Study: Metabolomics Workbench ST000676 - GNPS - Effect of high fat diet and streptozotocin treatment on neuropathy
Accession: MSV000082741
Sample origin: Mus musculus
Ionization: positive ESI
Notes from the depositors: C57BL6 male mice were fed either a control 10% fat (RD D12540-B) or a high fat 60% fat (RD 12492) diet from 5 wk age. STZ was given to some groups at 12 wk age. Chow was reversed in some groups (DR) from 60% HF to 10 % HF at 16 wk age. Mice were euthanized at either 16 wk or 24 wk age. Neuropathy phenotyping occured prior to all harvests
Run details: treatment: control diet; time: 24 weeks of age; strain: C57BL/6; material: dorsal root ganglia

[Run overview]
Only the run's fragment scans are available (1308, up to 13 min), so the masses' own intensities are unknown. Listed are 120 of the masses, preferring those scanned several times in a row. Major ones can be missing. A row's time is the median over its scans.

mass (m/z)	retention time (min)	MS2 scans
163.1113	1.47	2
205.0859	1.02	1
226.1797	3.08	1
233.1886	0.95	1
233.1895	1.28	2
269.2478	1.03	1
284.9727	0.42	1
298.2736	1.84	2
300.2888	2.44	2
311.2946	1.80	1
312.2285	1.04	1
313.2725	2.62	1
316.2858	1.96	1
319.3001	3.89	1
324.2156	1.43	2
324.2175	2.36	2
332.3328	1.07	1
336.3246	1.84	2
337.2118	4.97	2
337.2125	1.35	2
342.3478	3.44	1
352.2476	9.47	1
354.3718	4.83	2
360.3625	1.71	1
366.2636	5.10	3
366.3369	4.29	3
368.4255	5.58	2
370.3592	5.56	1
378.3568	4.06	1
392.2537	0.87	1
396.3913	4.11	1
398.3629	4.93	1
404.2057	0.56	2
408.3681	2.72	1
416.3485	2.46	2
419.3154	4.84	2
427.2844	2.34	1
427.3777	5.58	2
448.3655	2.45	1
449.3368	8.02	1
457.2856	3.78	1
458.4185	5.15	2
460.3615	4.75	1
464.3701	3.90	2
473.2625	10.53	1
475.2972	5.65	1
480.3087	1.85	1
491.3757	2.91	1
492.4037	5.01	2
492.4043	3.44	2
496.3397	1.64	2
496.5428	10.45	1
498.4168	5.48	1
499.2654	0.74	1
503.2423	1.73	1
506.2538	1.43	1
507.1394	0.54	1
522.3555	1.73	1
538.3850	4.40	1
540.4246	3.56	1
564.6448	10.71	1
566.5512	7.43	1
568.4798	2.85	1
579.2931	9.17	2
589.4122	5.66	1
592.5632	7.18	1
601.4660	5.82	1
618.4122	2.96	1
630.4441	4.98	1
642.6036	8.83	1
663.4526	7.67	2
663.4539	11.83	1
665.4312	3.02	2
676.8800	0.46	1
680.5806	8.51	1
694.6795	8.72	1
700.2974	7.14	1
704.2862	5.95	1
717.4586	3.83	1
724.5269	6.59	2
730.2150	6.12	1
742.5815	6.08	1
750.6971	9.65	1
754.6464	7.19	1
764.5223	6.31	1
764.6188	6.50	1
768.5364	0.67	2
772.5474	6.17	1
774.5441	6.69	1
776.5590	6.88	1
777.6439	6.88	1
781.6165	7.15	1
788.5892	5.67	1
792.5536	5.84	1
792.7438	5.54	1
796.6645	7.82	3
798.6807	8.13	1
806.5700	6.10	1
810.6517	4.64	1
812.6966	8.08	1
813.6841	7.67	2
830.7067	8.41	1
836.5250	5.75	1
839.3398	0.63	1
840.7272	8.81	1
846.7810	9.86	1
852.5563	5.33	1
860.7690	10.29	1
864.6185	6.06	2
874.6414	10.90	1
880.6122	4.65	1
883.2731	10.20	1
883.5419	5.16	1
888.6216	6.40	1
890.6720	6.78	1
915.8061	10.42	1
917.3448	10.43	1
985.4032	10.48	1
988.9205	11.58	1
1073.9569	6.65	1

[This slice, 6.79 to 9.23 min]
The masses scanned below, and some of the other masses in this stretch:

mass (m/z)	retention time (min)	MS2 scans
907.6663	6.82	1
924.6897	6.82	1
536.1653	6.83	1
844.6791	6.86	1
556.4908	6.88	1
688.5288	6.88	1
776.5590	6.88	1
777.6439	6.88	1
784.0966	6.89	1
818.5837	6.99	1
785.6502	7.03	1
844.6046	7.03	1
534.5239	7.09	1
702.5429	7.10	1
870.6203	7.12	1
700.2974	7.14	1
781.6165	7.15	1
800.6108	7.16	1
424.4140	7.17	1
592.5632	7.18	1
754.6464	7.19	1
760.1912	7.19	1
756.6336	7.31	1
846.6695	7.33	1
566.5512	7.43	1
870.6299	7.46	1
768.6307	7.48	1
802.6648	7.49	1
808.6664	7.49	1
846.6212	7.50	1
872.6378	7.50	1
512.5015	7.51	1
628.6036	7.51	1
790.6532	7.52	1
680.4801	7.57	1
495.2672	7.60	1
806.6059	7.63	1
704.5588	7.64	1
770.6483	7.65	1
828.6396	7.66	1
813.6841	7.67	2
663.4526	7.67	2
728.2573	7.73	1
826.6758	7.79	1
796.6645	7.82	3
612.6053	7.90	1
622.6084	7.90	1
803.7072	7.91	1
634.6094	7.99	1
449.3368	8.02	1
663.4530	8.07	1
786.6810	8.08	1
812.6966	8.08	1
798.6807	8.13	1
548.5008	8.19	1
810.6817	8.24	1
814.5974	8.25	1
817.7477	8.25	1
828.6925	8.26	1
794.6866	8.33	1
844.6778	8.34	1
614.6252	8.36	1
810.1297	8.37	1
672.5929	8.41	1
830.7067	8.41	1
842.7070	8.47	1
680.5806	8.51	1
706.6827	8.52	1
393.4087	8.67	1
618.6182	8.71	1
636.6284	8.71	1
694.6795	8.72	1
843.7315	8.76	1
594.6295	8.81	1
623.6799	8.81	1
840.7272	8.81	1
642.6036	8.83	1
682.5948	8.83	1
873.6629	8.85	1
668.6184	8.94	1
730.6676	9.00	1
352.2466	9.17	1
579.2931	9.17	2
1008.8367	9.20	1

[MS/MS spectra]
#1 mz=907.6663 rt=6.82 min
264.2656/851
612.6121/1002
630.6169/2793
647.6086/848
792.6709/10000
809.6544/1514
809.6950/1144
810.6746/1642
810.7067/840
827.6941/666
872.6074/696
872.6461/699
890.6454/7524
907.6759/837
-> C48H95N2O11S+; most likely C48H91NO11S as [M+NH4]+. No structure assigned. Estimated probability 0.93.
Assigned peaks: 612.6121 = C39H82NOS+; 630.6169 = C42H80NO2+; 647.6086 = C41H79N2O3+; 792.6709 = C45H94NO7S+ (loss of C3HNO4); 809.6950 = C48H93N2O7+ (loss of H2O4S); 907.6759 = C48H95N2O11S+ precursor

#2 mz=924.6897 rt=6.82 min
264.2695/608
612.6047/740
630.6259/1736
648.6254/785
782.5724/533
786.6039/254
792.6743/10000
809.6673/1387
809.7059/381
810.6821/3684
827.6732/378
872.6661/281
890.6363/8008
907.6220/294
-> Ion formula C48H98N3O11S+; adduct and structure open. Another ion of the same compound would help confirm this. Estimated probability 0.93.
Assigned peaks: 264.2695 = C18H34N+; 612.6047 = C37H78N3O3+; 630.6259 = C41H80N3O+; 792.6743 = C45H94NO7S+ (loss of C3H4N2O4); 810.6821 = C43H92N3O10+ (loss of C5H6OS)

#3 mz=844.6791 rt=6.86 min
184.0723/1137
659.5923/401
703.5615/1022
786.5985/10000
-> C48H95NO8P+; most likely C48H94NO8P as [M+H]+. No structure assigned. Estimated probability 0.98.
Assigned peaks: 184.0723 = C5H15NO4P+; 703.5615 = C40H80O7P+ (loss of C8H15NO); 786.5985 = C44H85NO8P+ (loss of C4H10)

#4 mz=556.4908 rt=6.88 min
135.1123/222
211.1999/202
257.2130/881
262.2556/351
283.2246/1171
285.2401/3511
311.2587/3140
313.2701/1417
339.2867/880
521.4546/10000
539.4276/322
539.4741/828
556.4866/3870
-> Lipid: DG 30:1 (C33H62O5, [M+NH4]+).
Assigned peaks: 311.2587 = C19H35O3+; 521.4546 = C33H61O4+ (loss of H2O + NH3)

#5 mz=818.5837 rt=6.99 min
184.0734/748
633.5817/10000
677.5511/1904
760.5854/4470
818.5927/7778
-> C44H85NO10P+; most likely C44H84NO10P as [M+H]+. No structure assigned. Estimated probability 1.00.
Assigned peaks: 184.0734 = C5H15NO4P+; 633.5817 = C41H77O4+ (loss of C3H8NO6P); 760.5854 = C42H83NO8P+ (loss of C2H2O2); 818.5927 = C44H85NO10P+ precursor

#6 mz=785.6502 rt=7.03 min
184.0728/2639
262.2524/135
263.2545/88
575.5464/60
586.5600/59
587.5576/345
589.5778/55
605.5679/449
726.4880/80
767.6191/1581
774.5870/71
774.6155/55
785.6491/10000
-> Level 3: SM 40:2;O2 | C45H89N2O6P | [M+H]+.
Assigned peaks: 184.0728 = C5H15NO4P+; 262.2524 = C18H32N+; 605.5679 = C43H73O+; 767.6191 = C45H86NO6P+•; 785.6491 = C45H90N2O6P+ precursor

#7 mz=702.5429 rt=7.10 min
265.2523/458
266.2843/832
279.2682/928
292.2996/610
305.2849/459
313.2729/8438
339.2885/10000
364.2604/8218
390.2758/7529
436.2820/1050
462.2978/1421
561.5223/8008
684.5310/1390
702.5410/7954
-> Ion formula C39H77NO7P+; adduct and structure open. Estimated probability 1.00.
Assigned peaks: 265.2523 = C18H33O+; 266.2843 = C18H36N+; 279.2682 = C19H35O+; 292.2996 = C20H38N+; 305.2849 = C21H37O+; 313.2729 = C19H37O3+; 339.2885 = C21H39O3+; 364.2604 = C18H39NO4P+; 390.2758 = C20H41NO4P+; 436.2820 = C21H43NO6P+; 462.2978 = C23H45NO6P+; 561.5223 = C37H69O3+ (loss of C2H8NO4P); 684.5310 = C39H75NO6P+ (loss of H2O); 702.5410 = C39H77NO7P+ precursor

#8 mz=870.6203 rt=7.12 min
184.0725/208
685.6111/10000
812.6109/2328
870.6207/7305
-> Ion formula C48H89NO10P+; adduct and structure open. Estimated probability 1.00. Likely class: Glycerophospholipids.
Assigned peaks: 685.6111 = C45H81O4+ (loss of C3H8NO6P); 870.6207 = C48H89NO10P+ precursor

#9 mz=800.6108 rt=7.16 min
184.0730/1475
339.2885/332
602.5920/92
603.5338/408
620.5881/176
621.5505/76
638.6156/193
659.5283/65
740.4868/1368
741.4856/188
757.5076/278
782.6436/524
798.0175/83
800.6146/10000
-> Ion formula C45H87NO8P+; adduct and structure open. Estimated probability 0.97.
Assigned peaks: 184.0730 = C5H15NO4P+; 339.2885 = C21H39O3+; 603.5338 = C39H71O4+ (loss of C6H16NO4P); 800.6146 = C45H87NO8P+ precursor

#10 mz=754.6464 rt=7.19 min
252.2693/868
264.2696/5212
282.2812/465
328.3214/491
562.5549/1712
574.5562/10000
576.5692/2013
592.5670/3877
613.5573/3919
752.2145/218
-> Candidate ion formulas, none certain: C45H89NO5P+ 0.32.

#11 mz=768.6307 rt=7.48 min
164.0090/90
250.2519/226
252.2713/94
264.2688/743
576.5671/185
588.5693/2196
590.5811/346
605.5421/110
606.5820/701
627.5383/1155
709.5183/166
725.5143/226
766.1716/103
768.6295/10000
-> HexCer 39:2;O2, C45H85NO8, [M+H]+; hexosylceramide by its class-specific fragments.
Assigned peaks: 250.2519 = C17H32N+; 264.2688 = C18H34N+; 588.5693 = C39H74NO2+ (loss of C6H12O6); 590.5811 = C43H74+•; 606.5820 = C39H76NO3+ (loss of C6H10O5); 768.6295 = C45H86NO8+ precursor

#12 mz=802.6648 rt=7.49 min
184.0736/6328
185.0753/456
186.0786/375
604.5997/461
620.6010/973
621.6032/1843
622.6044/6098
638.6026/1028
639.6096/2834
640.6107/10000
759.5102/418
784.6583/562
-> ether phosphatidylcholine; PC O-38:1; C46H92NO7P; [M+H]+.
Assigned peaks: 184.0736 = C5H15NO4P+; 604.5997 = C40H78NO2+ (loss of C6H15O5P); 639.6096 = C44H79O2+; 784.6583 = C46H91NO6P+ (loss of H2O)

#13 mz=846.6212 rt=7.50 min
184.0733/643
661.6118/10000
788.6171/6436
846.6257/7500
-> C46H89NO10P+; most likely C46H88NO10P as [M+H]+. No structure assigned. Estimated probability 1.00.
Assigned peaks: 184.0733 = C5H15NO4P+; 661.6118 = C43H81O4+ (loss of C3H8NO6P); 788.6171 = C44H87NO8P+ (loss of C2H2O2); 846.6257 = C46H89NO10P+ precursor

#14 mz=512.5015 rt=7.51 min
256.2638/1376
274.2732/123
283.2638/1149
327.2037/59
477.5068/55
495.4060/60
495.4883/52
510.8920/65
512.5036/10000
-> Ion formula C32H66NO3+; adduct and structure open. Estimated probability 0.94.
Assigned peaks: 256.2638 = C16H34NO+; 274.2732 = C16H36NO2+; 283.2638 = C18H35O2+; 512.5036 = C32H66NO3+ precursor

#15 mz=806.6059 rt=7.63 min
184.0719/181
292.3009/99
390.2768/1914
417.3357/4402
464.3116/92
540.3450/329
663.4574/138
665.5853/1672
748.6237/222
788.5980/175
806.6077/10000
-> C47H85NO7P+; most likely C47H84NO7P as [M+H]+. No structure assigned. Estimated probability 0.99.
Assigned peaks: 417.3357 = C27H45O3+; 540.3450 = C29H51NO6P+; 806.6077 = C47H85NO7P+ precursor

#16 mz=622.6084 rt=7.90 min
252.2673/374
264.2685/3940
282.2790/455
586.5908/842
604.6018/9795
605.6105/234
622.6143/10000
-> Ion formula C40H80NO3+; adduct and structure open. Estimated probability 1.00.
Assigned peaks: 264.2685 = C18H34N+; 282.2790 = C18H36NO+; 586.5908 = C40H76NO+ (loss of 2 H2O); 604.6018 = C40H78NO2+ (loss of H2O); 622.6143 = C40H80NO3+ precursor

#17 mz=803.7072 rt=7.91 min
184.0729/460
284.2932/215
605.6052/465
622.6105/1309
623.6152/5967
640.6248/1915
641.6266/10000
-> Probably HexCer 40:0;O2, C46H91NO8, as [M+NH4]+. Estimated probability 0.83.
Assigned peaks: 622.6105 = C40H80NO3+ (loss of C6H15NO5); 623.6152 = C44H79O+; 640.6248 = C40H82NO4+ (loss of C6H13NO4); 641.6266 = C44H81O2+

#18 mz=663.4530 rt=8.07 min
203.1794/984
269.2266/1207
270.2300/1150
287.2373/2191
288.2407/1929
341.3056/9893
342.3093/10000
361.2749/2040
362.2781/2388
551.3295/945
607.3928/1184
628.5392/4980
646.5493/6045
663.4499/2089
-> Ion formula probably C42H64O4P+.

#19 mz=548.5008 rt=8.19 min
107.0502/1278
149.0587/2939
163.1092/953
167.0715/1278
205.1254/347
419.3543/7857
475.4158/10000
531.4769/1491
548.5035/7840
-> [M+NH4]+ of C35H62O3; a weak lead is Irganox 1076, CCCCCCCCCCCCCCCCCCOC(=O)CCc1cc(C(C)(C)C)c(O)c(C(C)(C)C)c1 or something close to it. A better scan would help confirm this. Estimated probability 0.65.
Assigned peaks: 419.3543 = C27H47O3+ (loss of C8H19N); 475.4158 = C31H55O3+ (loss of C4H11N); 531.4769 = C35H63O3+ (loss of NH3); 548.5035 = C35H66NO3+ precursor

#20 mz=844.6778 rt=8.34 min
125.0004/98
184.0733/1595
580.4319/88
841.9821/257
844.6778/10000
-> C48H95NO8P+; most likely C48H94NO8P as [M+H]+. No structure assigned. Estimated probability 0.98. Likely class: Glycerophospholipids.
Assigned peaks: 125.0004 = C2H6O4P+; 184.0733 = C5H15NO4P+; 580.4319 = C30H63NO7P+; 844.6778 = C48H95NO8P+ precursor

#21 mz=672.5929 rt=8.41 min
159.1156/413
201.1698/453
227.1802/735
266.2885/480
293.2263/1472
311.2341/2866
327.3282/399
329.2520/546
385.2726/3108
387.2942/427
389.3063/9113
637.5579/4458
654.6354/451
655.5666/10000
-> Ion formula probably C43H78NO4+.
Assigned peaks: 227.1802 = C17H23+; 293.2263 = C22H29+; 389.3063 = C25H41O3+; 637.5579 = C43H73O3+ (loss of H2O + NH3); 655.5666 = C43H75O4+ (loss of NH3)

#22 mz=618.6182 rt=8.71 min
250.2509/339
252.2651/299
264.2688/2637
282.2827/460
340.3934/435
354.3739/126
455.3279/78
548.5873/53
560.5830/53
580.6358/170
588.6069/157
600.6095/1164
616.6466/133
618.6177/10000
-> Ion formula C41H80NO2+; adduct and structure open. Estimated probability 1.00.
Assigned peaks: 264.2688 = C18H34N+; 340.3934 = C23H50N+; 354.3739 = C23H48NO+; 588.6069 = C40H78NO+ (loss of CH2O); 600.6095 = C41H78NO+ (loss of H2O); 618.6177 = C41H80NO2+ precursor

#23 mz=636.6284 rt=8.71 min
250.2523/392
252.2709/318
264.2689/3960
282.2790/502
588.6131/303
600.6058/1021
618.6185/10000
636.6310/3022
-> ceramide; Cer 18:1;O2/23:0; C41H81NO3; [M+H]+.
Assigned peaks: 264.2689 = C18H34N+; 282.2790 = C18H36NO+; 600.6058 = C41H78NO+ (loss of 2 H2O); 618.6185 = C41H80NO2+ (loss of H2O); 636.6310 = C41H82NO3+ precursor

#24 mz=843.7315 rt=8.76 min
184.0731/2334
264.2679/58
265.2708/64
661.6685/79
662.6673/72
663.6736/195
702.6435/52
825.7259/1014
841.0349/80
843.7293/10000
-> Fragments are those of a sphingomyelin. Mass fits SM 44:1;O2, C49H99N2O6P, as [M+H]+. Sum composition; the individual chains are not resolved.
Assigned peaks: 184.0731 = C5H15NO4P+; 663.6736 = C43H87N2O2+ (loss of C6H13O4P); 825.7259 = C49H98N2O5P+ (loss of H2O); 843.7293 = C49H100N2O6P+ precursor

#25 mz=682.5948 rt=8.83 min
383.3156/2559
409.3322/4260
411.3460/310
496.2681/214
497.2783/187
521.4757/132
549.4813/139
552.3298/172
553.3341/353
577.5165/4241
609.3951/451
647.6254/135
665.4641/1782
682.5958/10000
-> C41H80NO6+; most likely C41H76O6 as [M+NH4]+. No structure assigned. Estimated probability 0.98. Likely class: Glycerolipids.
Assigned peaks: 383.3156 = C23H43O4+; 409.3322 = C25H45O4+; 411.3460 = C25H47O4+; 577.5165 = C37H69O4+ (loss of C4H11NO2); 682.5958 = C41H80NO6+ precursor

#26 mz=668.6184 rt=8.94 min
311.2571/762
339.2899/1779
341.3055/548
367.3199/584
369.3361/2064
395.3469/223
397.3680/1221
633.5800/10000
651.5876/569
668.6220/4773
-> [M+NH4]+ of DG 38:1, C41H78O5 (rule-based lipid annotation).
Assigned peaks: 311.2571 = C19H35O3+; 339.2899 = C21H39O3+; 341.3055 = C21H41O3+; 367.3199 = C23H43O3+; 369.3361 = C23H45O3+; 397.3680 = C25H49O3+; 633.5800 = C41H77O4+ (loss of H2O + NH3); 668.6220 = C41H82NO5+ precursor

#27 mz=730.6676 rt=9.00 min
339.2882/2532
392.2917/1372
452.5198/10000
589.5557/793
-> Candidate ion formulas, none certain: C47H88NO4+ 0.33.

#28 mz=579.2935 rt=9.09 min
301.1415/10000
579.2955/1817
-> Ion formula probably C32H44NaO8+. Estimated probability 0.82.
Assigned peaks: 301.1415 = C16H22NaO4+; 579.2955 = C32H44NaO8+ precursor

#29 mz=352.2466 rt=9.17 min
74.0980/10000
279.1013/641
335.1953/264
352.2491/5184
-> Ion formula C20H34NO4+; adduct and structure open. A better scan would help confirm this.

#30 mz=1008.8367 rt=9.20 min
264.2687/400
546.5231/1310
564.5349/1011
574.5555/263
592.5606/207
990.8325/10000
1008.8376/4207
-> C60H114NO10+; most likely C60H113NO10 as [M+H]+. No structure assigned. Estimated probability 0.98.
Chance of each structure for C60H113NO10 [M+H]+: CCCCCCC=CCCCCCCCCCC(=O)OC1C(OCC(NC(=O)C(O)CCCCCCCCCCCCCCCC)C(O)C=CCCCCCCCCCCCCC)OC(CO)C(O)C1O, p=0.50; not listed, p=0.50
Assigned peaks: 264.2687 = C18H34N+; 564.5349 = C36H70NO3+; 990.8325 = C60H112NO9+ (loss of H2O); 1008.8376 = C60H114NO10+ precursor

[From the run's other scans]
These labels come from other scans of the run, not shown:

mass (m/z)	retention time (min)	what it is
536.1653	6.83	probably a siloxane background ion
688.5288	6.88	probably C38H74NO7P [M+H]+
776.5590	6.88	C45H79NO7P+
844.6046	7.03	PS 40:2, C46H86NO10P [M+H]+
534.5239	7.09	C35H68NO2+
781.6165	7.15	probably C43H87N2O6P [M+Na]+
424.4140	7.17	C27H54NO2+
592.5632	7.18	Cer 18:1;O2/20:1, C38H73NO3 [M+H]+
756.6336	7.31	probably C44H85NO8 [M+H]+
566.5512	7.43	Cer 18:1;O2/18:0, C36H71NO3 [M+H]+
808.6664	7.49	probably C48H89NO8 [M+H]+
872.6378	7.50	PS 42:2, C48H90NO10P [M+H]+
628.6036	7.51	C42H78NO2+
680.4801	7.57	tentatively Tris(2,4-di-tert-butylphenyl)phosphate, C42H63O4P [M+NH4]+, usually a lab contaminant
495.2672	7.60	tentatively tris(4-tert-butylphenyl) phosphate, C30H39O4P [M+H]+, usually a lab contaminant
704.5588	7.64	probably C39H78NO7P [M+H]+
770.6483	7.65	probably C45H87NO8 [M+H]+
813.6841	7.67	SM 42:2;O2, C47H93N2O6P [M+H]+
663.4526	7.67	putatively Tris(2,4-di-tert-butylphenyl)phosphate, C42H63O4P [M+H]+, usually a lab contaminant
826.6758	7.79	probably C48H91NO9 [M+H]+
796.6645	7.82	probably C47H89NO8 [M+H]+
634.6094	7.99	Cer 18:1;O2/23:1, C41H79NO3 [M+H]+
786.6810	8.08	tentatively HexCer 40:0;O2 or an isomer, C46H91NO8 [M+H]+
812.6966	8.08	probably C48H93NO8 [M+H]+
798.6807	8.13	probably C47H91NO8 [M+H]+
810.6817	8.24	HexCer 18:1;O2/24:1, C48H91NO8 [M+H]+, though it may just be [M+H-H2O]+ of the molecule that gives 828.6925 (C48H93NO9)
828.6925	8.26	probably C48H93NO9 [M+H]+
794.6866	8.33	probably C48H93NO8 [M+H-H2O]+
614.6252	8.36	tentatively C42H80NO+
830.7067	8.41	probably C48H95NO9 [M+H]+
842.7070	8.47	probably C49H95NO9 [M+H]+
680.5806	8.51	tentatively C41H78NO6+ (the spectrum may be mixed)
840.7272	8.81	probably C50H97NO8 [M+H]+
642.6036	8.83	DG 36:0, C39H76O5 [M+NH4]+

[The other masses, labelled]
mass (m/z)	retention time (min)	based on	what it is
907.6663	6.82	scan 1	probably C48H91NO11S [M+NH4]+
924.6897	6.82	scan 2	probably C48H98N3O11S+
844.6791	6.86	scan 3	probably C48H94NO8P [M+H]+
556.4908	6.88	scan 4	DG 30:1, C33H62O5 [M+NH4]+
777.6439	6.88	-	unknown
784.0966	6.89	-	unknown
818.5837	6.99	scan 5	probably C44H84NO10P [M+H]+
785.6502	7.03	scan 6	SM 40:2;O2, C45H89N2O6P [M+H]+
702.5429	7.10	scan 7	C39H77NO7P+
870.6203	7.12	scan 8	C48H89NO10P+
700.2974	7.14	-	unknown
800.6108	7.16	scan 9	C45H87NO8P+
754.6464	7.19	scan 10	unknown
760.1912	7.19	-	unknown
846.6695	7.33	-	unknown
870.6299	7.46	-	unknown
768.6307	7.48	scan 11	HexCer 39:2;O2, C45H85NO8 [M+H]+
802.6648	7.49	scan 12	PC O-38:1, C46H92NO7P [M+H]+
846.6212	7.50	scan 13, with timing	probably C46H88NO10P [M+H]+, though it may just be [M+K]+ of the molecule that gives 808.6664 (C48H89NO8)
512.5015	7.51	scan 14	C32H66NO3+
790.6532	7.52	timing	probably [M+H-H2O]+ of the molecule that gives 808.6664 (C48H89NO8)
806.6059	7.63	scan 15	probably C47H84NO7P [M+H]+
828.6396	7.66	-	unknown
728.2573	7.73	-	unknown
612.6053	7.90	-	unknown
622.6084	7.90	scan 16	C40H80NO3+
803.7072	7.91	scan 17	likely HexCer 40:0;O2, C46H91NO8 [M+NH4]+
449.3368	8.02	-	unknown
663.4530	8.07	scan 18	tentatively C42H64O4P+
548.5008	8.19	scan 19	tentatively Irganox 1076 or an isomer, C35H62O3 [M+NH4]+, usually a lab contaminant
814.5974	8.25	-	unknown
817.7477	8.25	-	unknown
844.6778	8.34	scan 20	probably C48H94NO8P [M+H]+
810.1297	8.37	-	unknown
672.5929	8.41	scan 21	tentatively C43H78NO4+
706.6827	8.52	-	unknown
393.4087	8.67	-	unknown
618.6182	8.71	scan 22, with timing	probably [M+H-H2O]+ of the molecule that gives 636.6284 (Cer 18:1;O2/23:0)
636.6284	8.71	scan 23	Cer 18:1;O2/23:0, C41H81NO3 [M+H]+
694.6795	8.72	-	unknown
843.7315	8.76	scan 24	SM 44:1;O2, C49H99N2O6P [M+H]+
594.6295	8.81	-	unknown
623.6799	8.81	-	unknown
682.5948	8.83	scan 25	probably C41H76O6 [M+NH4]+
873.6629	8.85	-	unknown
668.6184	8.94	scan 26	DG 38:1, C41H78O5 [M+NH4]+
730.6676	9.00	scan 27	unknown
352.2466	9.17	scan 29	probably C20H34NO4+
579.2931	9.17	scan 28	tentatively C32H44NaO8+
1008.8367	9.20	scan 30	probably C60H113NO10 [M+H]+

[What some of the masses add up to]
- At 7.49 min, 2 masses probably come from one molecule, C48H89NO8: 808.6664 [M+H]+ and 790.6532 [M+H-H2O]+.
- At 8.71 min, 2 masses probably come from one molecule, Cer 18:1;O2/23:0 (C41H81NO3): 636.6284 [M+H]+ and 618.6182 [M+H-H2O]+.